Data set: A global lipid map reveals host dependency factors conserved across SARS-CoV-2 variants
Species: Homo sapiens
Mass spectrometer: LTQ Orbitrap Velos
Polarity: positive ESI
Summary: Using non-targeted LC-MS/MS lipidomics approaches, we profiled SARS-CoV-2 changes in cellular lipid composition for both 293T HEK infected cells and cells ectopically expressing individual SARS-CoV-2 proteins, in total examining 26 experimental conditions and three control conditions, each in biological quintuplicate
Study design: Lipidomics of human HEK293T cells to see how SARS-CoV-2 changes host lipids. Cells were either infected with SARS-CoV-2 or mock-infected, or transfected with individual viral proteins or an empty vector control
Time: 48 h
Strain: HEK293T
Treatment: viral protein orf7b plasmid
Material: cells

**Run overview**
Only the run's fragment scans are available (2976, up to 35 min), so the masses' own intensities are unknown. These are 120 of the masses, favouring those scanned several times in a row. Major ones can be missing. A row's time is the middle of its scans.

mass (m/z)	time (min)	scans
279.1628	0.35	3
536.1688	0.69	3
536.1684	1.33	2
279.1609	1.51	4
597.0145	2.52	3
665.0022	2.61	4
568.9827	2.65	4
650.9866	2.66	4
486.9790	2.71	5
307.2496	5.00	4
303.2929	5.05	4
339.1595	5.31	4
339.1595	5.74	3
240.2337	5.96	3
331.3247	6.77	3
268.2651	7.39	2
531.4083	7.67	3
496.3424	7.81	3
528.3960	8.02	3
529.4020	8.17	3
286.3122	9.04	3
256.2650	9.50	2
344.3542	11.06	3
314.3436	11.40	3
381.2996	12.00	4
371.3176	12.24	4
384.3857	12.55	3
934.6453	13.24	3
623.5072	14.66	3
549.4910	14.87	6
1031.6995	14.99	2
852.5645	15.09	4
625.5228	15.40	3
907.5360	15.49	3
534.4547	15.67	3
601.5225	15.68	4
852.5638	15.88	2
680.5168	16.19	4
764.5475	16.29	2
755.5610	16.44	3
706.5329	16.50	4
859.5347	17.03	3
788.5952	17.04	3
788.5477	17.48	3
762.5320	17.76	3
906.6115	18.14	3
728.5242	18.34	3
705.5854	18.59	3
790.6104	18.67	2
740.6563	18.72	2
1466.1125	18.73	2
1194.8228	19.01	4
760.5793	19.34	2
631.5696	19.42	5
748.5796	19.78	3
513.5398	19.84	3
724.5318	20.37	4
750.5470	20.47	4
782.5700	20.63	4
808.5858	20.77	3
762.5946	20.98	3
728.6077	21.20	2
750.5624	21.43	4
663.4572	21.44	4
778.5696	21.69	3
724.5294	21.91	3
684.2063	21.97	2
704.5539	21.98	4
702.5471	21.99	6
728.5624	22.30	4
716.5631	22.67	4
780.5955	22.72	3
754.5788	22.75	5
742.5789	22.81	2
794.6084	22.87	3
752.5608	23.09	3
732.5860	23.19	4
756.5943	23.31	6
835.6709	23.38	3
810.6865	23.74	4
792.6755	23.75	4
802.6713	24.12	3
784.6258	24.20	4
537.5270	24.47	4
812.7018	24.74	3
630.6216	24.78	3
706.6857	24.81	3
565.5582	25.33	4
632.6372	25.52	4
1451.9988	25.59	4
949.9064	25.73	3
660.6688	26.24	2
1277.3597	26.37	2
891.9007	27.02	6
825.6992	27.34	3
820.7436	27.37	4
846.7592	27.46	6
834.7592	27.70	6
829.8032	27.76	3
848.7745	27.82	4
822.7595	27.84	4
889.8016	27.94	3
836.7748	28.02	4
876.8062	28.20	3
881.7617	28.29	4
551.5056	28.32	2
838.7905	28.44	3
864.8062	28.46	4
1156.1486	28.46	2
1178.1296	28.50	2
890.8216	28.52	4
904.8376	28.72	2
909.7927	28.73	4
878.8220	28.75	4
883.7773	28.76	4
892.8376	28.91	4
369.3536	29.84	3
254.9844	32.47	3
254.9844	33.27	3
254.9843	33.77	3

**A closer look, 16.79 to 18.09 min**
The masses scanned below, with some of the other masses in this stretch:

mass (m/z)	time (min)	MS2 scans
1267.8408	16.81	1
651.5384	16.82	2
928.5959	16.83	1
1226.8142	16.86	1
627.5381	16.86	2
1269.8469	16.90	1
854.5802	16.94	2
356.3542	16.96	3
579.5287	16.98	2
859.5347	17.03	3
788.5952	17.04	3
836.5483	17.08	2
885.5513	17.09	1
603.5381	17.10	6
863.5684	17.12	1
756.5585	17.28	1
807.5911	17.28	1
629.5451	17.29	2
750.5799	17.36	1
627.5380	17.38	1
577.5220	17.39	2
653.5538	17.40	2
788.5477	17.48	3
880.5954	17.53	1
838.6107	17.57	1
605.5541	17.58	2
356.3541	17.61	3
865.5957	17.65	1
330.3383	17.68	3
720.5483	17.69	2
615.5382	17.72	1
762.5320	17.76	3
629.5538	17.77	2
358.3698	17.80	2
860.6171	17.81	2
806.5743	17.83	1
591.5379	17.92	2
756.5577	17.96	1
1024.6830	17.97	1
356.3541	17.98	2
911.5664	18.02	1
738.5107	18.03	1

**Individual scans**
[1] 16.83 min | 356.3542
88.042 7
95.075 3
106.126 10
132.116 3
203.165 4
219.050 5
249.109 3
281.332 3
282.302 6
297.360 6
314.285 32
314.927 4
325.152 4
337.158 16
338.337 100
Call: Best ion formula, uncertain: C22H46NO2+. Some main peaks are unassigned, so the spectrum may be mixed.

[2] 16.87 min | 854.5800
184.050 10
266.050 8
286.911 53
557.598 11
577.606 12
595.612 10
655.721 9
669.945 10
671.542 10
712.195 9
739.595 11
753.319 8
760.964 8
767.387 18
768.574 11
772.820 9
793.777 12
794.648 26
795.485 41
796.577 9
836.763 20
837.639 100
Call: Best ion formula, uncertain: C43H85NO13P+.

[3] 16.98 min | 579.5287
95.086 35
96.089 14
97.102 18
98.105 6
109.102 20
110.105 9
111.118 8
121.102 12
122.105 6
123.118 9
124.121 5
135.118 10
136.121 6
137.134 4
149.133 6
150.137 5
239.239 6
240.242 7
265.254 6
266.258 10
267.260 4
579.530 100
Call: Small ions: 135.118 C10H15+, 121.102 C9H13+, 109.102 C8H13+, 97.102 C7H13+, 95.086 C7H11+.

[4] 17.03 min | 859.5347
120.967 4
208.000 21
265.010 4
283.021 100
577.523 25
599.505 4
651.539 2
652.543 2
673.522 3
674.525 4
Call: [M+Na]+ of PI 34:1, C43H81O13P.

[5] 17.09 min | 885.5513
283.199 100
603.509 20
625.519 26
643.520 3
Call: Best ion formula, uncertain: C47H82O13P+. Some main peaks are unassigned, so the spectrum may be mixed.

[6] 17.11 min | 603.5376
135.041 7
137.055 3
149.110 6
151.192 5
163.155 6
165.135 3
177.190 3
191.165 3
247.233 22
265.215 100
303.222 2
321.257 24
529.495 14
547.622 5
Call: Composition C39H71O4+; not identified further. A better scan would help confirm this.

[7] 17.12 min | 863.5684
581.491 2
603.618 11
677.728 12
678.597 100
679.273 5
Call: Best ion formula, uncertain: C45H84O13P+. This ion alone may not settle the call.

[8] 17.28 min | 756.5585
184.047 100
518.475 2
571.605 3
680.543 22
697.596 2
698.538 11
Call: Best ion formula, uncertain: C42H79NO8P+. A better scan would help confirm this. Some main peaks are unassigned, so the spectrum may be mixed.

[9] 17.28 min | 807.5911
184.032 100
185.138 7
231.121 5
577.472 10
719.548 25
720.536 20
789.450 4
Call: Probably PC 34:2;O2, C42H80NO10P, as [M+NH4]+. A better scan would help confirm this.

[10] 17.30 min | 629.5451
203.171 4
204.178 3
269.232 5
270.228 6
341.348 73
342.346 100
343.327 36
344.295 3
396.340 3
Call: Best ion formula, uncertain: C41H71O4+. What was isolated is the M+2 isotope of that ion.

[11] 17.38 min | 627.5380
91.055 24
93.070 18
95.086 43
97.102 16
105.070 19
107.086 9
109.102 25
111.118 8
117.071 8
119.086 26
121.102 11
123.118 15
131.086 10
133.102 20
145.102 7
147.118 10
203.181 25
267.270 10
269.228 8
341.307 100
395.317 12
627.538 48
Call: Assigned product ions: 341.307 C21H41O3+, 119.086 C9H11+, 109.102 C8H13+, 95.086 C7H11+. Best ion formula, uncertain: C41H71O4+.

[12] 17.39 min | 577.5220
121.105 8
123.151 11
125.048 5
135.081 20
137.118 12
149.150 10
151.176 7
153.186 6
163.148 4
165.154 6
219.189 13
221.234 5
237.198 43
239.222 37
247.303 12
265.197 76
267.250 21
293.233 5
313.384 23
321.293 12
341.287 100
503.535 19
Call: Composition C37H69O4+; not identified further. A better scan would help confirm this. Some main peaks are unassigned, so the spectrum may be mixed.

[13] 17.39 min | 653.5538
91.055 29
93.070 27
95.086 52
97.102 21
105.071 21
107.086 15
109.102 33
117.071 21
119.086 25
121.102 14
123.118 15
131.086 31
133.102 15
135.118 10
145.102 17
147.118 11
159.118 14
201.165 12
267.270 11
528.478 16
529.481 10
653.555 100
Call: Assigned ions: 131.086 C10H11+, 109.102 C8H13+, 95.086 C7H11+, 91.055 C7H7+. Composition C43H73O4+; not identified further. Class: Glycerolipids.

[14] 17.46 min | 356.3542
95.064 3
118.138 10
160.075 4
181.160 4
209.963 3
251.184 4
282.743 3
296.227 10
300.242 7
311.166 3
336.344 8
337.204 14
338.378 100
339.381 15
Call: Composition C22H46NO2+; not identified further. Some main peaks are unassigned, so the spectrum may be mixed.

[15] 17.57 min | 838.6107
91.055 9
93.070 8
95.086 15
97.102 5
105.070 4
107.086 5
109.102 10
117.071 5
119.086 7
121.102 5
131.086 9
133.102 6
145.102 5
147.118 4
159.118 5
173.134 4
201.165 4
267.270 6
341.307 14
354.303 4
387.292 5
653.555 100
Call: Small ions: 131.086 C10H11+, 109.102 C8H13+, 95.086 C7H11+, 93.070 C7H9+, 91.055 C7H7+.

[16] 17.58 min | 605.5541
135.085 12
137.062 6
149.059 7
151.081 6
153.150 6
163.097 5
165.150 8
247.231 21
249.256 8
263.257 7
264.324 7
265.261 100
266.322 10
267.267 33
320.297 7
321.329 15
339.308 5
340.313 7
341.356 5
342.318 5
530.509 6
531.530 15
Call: Composition C39H73O4+; not identified further. A better scan would help confirm this. Some main peaks are unassigned, so the spectrum may be mixed.

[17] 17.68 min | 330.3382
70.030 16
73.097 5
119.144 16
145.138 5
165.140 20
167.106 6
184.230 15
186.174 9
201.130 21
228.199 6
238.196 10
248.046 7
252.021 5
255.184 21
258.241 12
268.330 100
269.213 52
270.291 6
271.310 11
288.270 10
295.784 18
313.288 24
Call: Best ion formula, uncertain: C20H44NO2+. Some main peaks are unassigned, so the spectrum may be mixed.

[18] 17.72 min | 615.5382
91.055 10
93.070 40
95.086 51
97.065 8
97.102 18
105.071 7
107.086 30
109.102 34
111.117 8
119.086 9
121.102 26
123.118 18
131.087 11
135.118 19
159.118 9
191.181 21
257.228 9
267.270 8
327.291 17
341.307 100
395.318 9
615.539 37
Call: Fragments: 341.307 C21H41O3+, 109.102 C8H13+, 95.086 C7H11+, 93.070 C7H9+. Best ion formula, uncertain: C40H71O4+. Class: Glycerolipids.

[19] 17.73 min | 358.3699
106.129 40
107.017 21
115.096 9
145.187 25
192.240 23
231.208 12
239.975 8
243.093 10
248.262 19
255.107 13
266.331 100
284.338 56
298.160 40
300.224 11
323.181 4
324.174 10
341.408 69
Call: Best ion formula, uncertain: C22H48NO2+.

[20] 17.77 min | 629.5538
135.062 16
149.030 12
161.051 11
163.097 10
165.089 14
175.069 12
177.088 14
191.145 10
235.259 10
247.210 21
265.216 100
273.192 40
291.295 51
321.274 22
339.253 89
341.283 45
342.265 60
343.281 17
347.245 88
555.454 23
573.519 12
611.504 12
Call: Best ion formula, uncertain: C41H73O4+. A better scan would help confirm this. Some main peaks are unassigned, so the spectrum may be mixed.

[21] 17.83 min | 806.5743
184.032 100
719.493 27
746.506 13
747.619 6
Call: Best ion formula, uncertain: C46H81NO8P+. Class: Glycerophospholipids.

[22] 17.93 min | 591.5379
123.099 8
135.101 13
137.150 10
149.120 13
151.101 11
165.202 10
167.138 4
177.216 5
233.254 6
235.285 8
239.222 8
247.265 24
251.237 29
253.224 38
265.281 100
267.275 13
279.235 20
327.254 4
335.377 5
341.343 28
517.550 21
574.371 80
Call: Peaks explained: 341.343 C22H45O2+, 327.254 C19H35O4+. Best ion formula, uncertain: C38H71O4+. Some main peaks are unassigned, so the spectrum may be mixed.

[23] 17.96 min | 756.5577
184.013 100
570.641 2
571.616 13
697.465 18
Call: Best ion formula, uncertain: C42H79NO8P+. A better scan would help confirm this.

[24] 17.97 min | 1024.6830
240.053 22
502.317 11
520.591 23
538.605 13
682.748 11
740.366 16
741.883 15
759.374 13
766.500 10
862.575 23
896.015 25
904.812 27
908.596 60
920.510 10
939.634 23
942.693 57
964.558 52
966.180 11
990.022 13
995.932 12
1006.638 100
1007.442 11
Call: Best ion formula, uncertain: C52H98NO18+. A better scan would help confirm this.

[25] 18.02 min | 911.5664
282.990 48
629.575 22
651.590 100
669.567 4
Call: Ion C47H85NaO13P+, likely [M+Na]+ of C47H85O13P; structure open. A better scan would help confirm this.

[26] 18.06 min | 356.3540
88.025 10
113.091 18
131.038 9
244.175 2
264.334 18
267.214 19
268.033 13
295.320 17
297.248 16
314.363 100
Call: Best ion formula, uncertain: C22H46NO2+. Some main peaks are unassigned, so the spectrum may be mixed.

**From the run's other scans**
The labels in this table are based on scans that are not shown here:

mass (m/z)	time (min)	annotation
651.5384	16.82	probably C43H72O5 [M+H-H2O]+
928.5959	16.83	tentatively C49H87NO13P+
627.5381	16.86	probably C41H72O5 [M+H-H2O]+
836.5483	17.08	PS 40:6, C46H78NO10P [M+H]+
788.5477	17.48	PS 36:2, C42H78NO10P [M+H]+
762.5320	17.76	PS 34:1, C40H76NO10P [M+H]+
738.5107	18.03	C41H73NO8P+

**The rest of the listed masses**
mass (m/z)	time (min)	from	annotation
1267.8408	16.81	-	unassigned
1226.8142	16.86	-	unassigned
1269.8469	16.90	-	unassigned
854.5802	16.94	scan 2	tentatively C43H85NO13P+
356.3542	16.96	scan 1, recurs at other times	tentatively C22H46NO2+ (the spectrum may be mixed) (perhaps background, or a peak's tail)
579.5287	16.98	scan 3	unassigned
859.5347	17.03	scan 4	PI 34:1, C43H81O13P [M+Na]+
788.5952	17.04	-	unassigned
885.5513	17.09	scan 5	tentatively C47H82O13P+ (the spectrum may be mixed)
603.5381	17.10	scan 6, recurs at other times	probably C39H71O4+ (perhaps background, or a peak's tail)
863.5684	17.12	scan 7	tentatively C45H84O13P+
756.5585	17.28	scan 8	tentatively C42H79NO8P+ (the spectrum may be mixed)
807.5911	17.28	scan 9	likely PC 34:2;O2, C42H80NO10P [M+NH4]+
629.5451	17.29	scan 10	perhaps an isotope peak of C41H71O4+
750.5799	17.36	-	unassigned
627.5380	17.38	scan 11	tentatively C41H71O4+
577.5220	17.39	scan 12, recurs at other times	probably C37H69O4+ (the spectrum may be mixed) (perhaps background, or a peak's tail)
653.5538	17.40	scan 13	C43H73O4+
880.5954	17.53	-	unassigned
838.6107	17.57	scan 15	unassigned
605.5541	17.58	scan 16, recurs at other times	probably C39H73O4+ (the spectrum may be mixed) (perhaps background, or a peak's tail)
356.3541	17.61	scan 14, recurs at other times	probably C22H46NO2+ (the spectrum may be mixed) (perhaps background, or a peak's tail)
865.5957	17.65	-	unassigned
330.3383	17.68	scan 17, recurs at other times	tentatively C20H44NO2+ (the spectrum may be mixed) (perhaps background, or a peak's tail)
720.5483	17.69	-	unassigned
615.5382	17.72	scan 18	tentatively C40H71O4+
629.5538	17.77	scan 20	tentatively C41H73O4+ (the spectrum may be mixed)
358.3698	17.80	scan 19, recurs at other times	tentatively C22H48NO2+ (perhaps background, or a peak's tail)
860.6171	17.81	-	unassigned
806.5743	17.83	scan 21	tentatively C46H81NO8P+
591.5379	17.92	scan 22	tentatively C38H71O4+ (the spectrum may be mixed)
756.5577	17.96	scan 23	tentatively C42H79NO8P+
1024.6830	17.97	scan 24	tentatively C52H98NO18+
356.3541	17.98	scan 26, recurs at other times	tentatively C22H46NO2+ (the spectrum may be mixed) (perhaps background, or a peak's tail)
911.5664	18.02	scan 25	probably C47H85O13P [M+Na]+